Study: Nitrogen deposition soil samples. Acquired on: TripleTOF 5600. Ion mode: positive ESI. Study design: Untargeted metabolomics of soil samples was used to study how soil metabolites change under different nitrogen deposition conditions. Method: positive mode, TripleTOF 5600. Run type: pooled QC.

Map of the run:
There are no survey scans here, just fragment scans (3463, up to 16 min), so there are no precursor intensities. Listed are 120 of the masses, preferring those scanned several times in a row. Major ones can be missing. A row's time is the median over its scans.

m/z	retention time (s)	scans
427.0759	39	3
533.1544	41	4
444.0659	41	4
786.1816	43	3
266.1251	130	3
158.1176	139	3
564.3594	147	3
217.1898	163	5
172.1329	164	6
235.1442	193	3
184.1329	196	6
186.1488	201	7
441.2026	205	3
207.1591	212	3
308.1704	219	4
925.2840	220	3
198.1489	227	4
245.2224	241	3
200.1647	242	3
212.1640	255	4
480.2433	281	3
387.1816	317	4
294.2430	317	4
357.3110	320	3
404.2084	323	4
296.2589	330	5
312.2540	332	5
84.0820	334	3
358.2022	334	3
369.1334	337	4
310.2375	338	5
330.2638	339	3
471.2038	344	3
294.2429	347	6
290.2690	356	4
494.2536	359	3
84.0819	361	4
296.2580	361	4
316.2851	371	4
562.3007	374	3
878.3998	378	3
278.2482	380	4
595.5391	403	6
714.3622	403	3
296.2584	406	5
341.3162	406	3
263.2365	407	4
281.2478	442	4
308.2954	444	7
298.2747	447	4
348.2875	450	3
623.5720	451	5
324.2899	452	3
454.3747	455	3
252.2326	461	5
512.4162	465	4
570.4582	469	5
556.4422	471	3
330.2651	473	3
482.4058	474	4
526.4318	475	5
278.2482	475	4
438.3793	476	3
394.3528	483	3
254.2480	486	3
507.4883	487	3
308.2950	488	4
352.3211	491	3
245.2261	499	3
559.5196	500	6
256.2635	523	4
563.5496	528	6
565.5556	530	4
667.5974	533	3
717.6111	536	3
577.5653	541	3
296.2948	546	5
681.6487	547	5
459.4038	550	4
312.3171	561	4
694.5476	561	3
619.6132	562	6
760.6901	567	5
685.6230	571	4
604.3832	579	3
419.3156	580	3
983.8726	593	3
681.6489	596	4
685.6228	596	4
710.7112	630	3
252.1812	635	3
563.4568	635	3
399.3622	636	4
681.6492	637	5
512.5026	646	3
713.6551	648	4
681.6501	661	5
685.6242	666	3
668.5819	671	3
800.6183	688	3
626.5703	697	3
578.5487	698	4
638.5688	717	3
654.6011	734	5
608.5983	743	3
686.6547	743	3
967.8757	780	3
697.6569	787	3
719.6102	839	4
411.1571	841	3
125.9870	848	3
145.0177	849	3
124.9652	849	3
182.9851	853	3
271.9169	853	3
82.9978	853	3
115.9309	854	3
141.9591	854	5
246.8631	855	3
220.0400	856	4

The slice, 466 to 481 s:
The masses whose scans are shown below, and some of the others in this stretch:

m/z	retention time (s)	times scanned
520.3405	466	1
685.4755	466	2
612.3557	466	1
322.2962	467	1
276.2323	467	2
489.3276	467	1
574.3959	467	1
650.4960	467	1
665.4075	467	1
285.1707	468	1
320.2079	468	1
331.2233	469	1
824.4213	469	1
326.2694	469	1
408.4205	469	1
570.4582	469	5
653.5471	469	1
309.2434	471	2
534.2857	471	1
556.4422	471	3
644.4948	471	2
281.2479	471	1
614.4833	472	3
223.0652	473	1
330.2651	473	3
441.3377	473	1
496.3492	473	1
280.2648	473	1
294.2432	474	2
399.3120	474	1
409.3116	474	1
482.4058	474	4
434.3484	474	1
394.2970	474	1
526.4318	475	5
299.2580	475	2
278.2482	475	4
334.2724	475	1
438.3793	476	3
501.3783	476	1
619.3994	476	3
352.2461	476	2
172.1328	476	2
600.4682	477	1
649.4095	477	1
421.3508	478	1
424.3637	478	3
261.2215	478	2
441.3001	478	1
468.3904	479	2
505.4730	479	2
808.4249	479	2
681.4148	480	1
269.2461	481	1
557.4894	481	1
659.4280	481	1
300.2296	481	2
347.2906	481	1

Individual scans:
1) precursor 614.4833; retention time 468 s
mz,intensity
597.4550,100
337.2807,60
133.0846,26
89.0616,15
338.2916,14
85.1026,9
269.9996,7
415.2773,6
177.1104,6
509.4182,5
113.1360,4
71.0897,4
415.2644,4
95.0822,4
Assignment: Losses from the precursor: NH3 to 597.4550. Low-mass fragments fit 85.1026 C6H13+.

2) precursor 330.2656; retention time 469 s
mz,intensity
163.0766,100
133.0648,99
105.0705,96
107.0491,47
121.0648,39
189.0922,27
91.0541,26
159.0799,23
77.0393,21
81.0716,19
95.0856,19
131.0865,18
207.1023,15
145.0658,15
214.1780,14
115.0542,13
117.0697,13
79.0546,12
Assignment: Assigned ions: 163.0766 C10H11O2+, 133.0648 C9H9O+, 105.0705 C8H9+. Tentative composition C18H36NO4+.

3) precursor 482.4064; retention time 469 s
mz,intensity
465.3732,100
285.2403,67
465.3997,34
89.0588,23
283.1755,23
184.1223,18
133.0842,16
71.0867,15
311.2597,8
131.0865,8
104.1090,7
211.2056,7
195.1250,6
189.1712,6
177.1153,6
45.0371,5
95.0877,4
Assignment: Ion formula C25H56NO7+; adduct and structure open. A better scan would help confirm this.

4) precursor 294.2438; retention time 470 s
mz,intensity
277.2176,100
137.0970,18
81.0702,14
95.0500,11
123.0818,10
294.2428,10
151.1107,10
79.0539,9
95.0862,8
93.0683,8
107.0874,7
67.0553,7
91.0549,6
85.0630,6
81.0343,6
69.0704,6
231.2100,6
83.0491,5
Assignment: Ion formula C18H32NO2+; adduct and structure open. A better scan would help confirm this.

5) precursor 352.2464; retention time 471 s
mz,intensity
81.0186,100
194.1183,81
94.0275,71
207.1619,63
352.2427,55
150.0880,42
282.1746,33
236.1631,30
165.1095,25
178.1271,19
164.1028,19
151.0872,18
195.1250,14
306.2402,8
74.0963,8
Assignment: Tentative formulas, best first: C20H34NO4+, score 0.45. Low-mass fragments fit 74.0963 C4H12N+.

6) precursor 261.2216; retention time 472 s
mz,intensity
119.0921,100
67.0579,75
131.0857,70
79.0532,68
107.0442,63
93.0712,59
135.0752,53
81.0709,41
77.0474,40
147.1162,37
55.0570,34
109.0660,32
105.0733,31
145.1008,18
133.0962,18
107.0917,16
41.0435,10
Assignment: Assigned ions: 131.0857 C10H11+, 79.0532 C6H7+. Ion formula C18H29O+; adduct and structure open.

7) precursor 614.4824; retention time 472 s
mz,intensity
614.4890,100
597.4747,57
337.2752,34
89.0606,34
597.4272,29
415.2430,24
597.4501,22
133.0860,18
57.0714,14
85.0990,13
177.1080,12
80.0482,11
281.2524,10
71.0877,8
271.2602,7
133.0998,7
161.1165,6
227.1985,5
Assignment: Assigned ions: 337.2752 C21H37O3+, 133.0860 C6H13O3+, 89.0606 C4H9O2+. Tentative composition C31H68NO10+.

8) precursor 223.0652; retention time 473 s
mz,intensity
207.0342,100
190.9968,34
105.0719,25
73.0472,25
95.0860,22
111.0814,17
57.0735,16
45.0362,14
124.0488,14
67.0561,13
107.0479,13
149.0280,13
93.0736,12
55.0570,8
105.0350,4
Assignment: Low-mass fragments fit 111.0814 C7H11O+, 95.0860 C7H11+.

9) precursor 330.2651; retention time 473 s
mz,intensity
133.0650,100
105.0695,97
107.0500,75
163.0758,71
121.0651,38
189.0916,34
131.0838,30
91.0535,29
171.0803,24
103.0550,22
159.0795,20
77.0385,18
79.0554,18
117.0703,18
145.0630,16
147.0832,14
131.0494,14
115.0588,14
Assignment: Peaks explained: 163.0758 C10H11O2+, 133.0650 C9H9O+, 107.0500 C7H7O+, 105.0695 C8H9+. Tentative composition C18H36NO4+.

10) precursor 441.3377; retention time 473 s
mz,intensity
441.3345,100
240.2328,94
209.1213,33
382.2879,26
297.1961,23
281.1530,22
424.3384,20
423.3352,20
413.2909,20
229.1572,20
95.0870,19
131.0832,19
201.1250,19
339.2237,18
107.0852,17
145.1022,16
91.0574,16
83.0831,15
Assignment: Tentative composition C29H45O3+.

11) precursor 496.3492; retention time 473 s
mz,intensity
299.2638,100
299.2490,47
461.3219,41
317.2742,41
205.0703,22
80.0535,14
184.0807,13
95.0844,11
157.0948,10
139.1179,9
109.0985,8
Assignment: Ion formula C24H50NO9+; adduct and structure open. A better scan would help confirm this.

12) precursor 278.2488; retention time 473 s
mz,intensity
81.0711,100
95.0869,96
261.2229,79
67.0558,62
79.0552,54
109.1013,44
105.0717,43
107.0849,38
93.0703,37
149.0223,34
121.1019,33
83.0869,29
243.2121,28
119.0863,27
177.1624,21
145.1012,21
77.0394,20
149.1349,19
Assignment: Tentatively the lipid FA 18:3 amide (C18H31NO, [M+H]+).

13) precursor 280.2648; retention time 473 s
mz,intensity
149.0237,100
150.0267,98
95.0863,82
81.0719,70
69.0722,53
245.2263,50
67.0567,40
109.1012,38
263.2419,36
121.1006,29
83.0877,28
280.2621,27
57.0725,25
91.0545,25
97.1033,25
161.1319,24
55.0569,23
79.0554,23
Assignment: Ion formula C18H34NO+; adduct and structure open. A better scan would help confirm this. Much of the strong signal is not assigned to this ion.

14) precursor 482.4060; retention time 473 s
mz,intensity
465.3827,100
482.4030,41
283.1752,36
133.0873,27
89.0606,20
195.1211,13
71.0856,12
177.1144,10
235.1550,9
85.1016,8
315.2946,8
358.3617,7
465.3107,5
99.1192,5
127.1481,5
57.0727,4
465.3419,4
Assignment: Fragment formulas: 465.3827 C25H53O7+, 283.1752 C12H27O7+, 235.1550 C11H23O5+, 127.1481 C9H19+, 85.1016 C6H13+, 71.0856 C5H11+. Ion C25H56NO7+, likely [M+NH4]+ of C25H52O7; structure open. Class: Organooxygen compounds.
Ranked candidates for C25H52O7 [M+NH4]+: CCCCCCCCCCCCCOCCOCCOCCOCCOCCOCCO, p=0.33 | CC(C)CCCCCCCCCCOCCOCCOCCOCCOCCOCCO, p=0.15 | none of these, p=0.52

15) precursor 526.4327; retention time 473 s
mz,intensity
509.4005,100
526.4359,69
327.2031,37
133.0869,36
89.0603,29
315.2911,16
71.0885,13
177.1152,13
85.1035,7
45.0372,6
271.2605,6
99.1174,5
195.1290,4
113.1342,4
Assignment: Ion formula C27H60NO8+; adduct and structure open. A better scan would help confirm this.

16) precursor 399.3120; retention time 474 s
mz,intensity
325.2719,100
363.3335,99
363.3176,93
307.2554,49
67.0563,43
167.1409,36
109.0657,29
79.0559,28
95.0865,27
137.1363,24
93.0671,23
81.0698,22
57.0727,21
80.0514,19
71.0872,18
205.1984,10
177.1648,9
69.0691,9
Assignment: Losses from the precursor: HCl to 363.3335. Low-mass fragments fit 109.0657 C7H9O+, 95.0865 C7H11+, 81.0698 C6H9+, 69.0691 C5H9+.

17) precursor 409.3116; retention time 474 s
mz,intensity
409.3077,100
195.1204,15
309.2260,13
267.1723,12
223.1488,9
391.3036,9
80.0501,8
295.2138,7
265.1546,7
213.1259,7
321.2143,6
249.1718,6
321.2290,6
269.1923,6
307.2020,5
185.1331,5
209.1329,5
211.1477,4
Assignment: Tentative composition C28H41O2+. A better scan would help confirm this.

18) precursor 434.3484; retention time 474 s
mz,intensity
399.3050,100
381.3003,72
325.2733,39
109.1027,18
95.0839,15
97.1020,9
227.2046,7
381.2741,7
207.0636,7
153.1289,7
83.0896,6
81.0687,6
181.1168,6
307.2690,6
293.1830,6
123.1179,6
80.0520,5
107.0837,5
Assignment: Tentative composition C23H48NO6+. Another ion of the same compound would help confirm this.

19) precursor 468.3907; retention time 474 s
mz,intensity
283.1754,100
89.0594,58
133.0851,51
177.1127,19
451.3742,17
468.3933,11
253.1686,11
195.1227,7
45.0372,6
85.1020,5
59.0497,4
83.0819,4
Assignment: Ion C24H54NO7+, likely [M+NH4]+ of C24H50O7; structure open. Class: Organooxygen compounds.
Ranked candidates for C24H50O7 [M+NH4]+: Hexaethylene glycol monododecyl ether, CCCCCCCCCCCCOCCOCCOCCOCCOCCOCCO, p=0.14 | CCCCCCCCCCC(C)OCCOCCOCCOCCOCCOCCO (in silico), p=0.10 | CC(C)CC(C)CC(CC(C)C)OCCOCCOCCOCCOCCOCCO, p=0.05 | none of these, p=0.71

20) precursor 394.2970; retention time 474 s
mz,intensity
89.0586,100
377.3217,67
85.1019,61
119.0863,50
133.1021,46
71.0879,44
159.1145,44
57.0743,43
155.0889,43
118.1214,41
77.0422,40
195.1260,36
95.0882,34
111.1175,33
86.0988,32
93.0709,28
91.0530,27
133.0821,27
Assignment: Tentative composition C23H40NO4+. A better scan would help confirm this.

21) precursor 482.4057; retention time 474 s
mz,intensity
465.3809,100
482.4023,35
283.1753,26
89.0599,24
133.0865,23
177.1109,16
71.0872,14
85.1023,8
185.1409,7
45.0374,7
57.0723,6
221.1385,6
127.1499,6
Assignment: Assigned product ions: 465.3809 C25H53O7+, 283.1753 C12H27O7+, 85.1023 C6H13+. Ion C25H56NO7+, likely [M+NH4]+ of C25H52O7; structure open. Class: Organooxygen compounds.
Ranked candidates for C25H52O7 [M+NH4]+: CCCCCCCCCCCCCOCCOCCOCCOCCOCCOCCO, p=0.33 | CC(C)CCCCCCCCCCOCCOCCOCCOCCOCCOCCO, p=0.15 | none of these, p=0.52

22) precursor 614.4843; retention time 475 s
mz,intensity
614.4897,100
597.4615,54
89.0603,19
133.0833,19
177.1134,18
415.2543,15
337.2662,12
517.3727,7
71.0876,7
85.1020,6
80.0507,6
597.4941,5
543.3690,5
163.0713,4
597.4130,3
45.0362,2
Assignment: Fragment formulas: 597.4615 C31H65O10+, 177.1134 C8H17O4+, 89.0603 C4H9O2+. Tentative composition C31H68NO10+.
Ranked candidates for C31H64O10 [M+NH4]+: CCCCCCCCCCCCCOCCOCCOCCOCCOCCOCCOCCOCCOCCO, p=0.17 | none of these, p=0.83

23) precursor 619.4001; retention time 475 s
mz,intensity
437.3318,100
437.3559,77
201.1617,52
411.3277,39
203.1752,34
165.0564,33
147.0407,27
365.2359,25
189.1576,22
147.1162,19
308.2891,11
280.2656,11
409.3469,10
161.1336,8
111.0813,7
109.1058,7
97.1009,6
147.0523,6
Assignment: Tentative composition C39H55O6+. A better scan would help confirm this.

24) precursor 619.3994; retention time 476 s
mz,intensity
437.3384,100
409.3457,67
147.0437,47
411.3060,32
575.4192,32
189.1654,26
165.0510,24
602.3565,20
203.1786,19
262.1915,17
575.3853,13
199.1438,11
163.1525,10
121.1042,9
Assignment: Ion C39H55O6+, likely [M+H]+ of C39H54O6; structure open.

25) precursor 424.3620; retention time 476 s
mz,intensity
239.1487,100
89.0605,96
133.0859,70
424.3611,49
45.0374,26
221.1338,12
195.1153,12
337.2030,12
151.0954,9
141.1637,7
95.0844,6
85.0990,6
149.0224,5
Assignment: Assigned product ions: 239.1487 C10H23O6+, 151.0954 C6H15O4+, 141.1637 C10H21+, 95.0844 C7H11+. [M+NH4]+ of C22H46O6; a weak lead is Laureth-5, CCCCCCCCCCCCOCCOCCOCCOCCOCCO or something close to it. Class: Organooxygen compounds.

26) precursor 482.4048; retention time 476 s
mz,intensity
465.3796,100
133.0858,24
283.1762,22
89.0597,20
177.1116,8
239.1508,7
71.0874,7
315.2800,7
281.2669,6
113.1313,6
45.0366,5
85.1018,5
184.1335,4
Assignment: Assigned ions: 465.3796 C25H53O7+, 283.1762 C12H27O7+, 239.1508 C10H23O6+, 113.1313 C8H17+. Ion C25H56NO7+, likely [M+NH4]+ of C25H52O7; structure open. Class: Organooxygen compounds.
Ranked candidates for C25H52O7 [M+NH4]+: CCCCCCCCCCCCCOCCOCCOCCOCCOCCOCCO, p=0.33 | CC(C)CCCCCCCCCCOCCOCCOCCOCCOCCOCCO, p=0.15 | none of these, p=0.52

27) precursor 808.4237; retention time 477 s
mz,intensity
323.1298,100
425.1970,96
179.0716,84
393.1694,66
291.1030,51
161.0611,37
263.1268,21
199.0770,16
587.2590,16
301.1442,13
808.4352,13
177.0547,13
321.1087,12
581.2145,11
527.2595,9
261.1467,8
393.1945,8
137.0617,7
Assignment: Fragment formulas: 425.1970 C25H29O6+, 393.1694 C24H25O5+, 323.1298 C20H19O4+, 291.1030 C19H15O3+, 179.0716 C10H11O3+, 161.0611 C10H9O2+. Ion C45H62NO12+, likely [M+NH4]+ of C45H58O12; structure open.
Ranked candidates for C45H58O12 [M+NH4]+: COc1cc(C(Oc2ccc(C=CCOC(=O)CC(C)C)cc2OC)C(COC(=O)CC(C)C)Oc2ccc(C=CCOC(=O)CC(C)C)cc2OC)ccc1O (in silico), p=0.19 | none of these, p=0.81

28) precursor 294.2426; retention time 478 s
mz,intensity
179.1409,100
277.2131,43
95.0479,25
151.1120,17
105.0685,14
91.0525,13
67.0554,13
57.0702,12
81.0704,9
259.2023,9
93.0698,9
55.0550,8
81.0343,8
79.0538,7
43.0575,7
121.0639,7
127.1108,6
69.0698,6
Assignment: Ion formula C18H32NO2+; adduct and structure open.

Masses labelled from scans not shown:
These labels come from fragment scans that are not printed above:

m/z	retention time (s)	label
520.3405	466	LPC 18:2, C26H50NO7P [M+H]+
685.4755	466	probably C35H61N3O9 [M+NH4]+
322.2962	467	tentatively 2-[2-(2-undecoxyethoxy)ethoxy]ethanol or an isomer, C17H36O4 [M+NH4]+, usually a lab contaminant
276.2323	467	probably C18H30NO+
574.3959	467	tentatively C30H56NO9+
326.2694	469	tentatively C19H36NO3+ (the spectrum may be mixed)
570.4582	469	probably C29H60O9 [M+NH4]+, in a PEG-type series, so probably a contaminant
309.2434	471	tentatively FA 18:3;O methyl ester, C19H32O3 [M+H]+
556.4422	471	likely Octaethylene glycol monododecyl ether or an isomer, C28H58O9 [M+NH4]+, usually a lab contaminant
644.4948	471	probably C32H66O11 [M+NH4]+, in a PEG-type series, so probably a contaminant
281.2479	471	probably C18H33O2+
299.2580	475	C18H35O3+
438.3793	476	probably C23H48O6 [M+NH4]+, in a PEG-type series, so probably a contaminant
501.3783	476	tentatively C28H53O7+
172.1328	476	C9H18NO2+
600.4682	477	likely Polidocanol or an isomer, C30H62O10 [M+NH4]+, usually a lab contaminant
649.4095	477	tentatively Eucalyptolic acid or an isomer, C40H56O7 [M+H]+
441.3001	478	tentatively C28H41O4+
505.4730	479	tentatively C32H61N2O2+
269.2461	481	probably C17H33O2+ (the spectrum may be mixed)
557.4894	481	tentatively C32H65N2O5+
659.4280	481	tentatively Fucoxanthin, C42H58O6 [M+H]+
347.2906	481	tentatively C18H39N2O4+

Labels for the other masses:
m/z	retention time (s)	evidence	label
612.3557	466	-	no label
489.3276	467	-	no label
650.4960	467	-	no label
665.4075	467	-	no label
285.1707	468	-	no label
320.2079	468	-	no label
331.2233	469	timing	probably [M+Na]+ of the molecule that gives 309.2434 (tentatively FA 18:3;O methyl ester)
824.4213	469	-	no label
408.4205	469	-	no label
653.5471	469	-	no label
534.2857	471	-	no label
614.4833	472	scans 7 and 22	tentatively C31H68NO10+, in a PEG-type series, so probably a contaminant
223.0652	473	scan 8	no label
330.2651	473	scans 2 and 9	tentatively C18H36NO4+
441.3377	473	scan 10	tentatively C29H45O3+
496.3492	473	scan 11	probably C24H50NO9+
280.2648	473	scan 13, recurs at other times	probably C18H34NO+ (the spectrum may be mixed) (perhaps background, or a peak's tail)
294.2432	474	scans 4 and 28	probably C18H32NO2+
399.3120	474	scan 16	no label
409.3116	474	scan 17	tentatively C28H41O2+
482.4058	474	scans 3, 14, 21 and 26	probably C25H52O7 [M+NH4]+, in a PEG-type series, so probably a contaminant
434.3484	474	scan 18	tentatively C23H48NO6+
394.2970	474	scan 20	tentatively C23H40NO4+
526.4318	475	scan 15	probably C27H60NO8+, in a PEG-type series, so probably a contaminant
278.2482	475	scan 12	tentatively FA 18:3 amide, C18H31NO [M+H]+
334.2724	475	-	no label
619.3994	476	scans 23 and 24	probably C39H54O6 [M+H]+
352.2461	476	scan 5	no label
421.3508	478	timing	probably [M+H]+ of the molecule that gives 438.3793 (C23H48O6), in a PEG-type series, so probably a contaminant
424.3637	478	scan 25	tentatively Laureth-5 or an isomer, C22H46O6 [M+NH4]+, usually a lab contaminant
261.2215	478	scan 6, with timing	probably [M+H-NH3]+ of the molecule that gives 278.2482 (tentatively FA 18:3 amide)
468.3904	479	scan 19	probably C24H50O7 [M+NH4]+, in a PEG-type series, so probably a contaminant
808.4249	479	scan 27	probably C45H58O12 [M+NH4]+
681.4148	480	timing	probably [M+Na]+ of the molecule that gives 659.4280 (tentatively Fucoxanthin)
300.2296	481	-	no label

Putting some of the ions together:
- At 471 s, 2 masses probably come from one molecule, tentatively FA 18:3;O methyl ester (C19H32O3): 309.2434 [M+H]+ and 331.2233 [M+Na]+.
- At 475 s, 2 masses probably come from one molecule, tentatively FA 18:3 amide (C18H31NO): 278.2482 [M+H]+ and 261.2215 [M+H-NH3]+.
- At 476 s, 2 masses probably come from one molecule, C23H48O6, in a PEG-type series, so probably a contaminant: 438.3793 [M+NH4]+ and 421.3508 [M+H]+.
- At 481 s, 2 masses probably come from one molecule, tentatively Fucoxanthin (C42H58O6): 659.4280 [M+H]+ and 681.4148 [M+Na]+.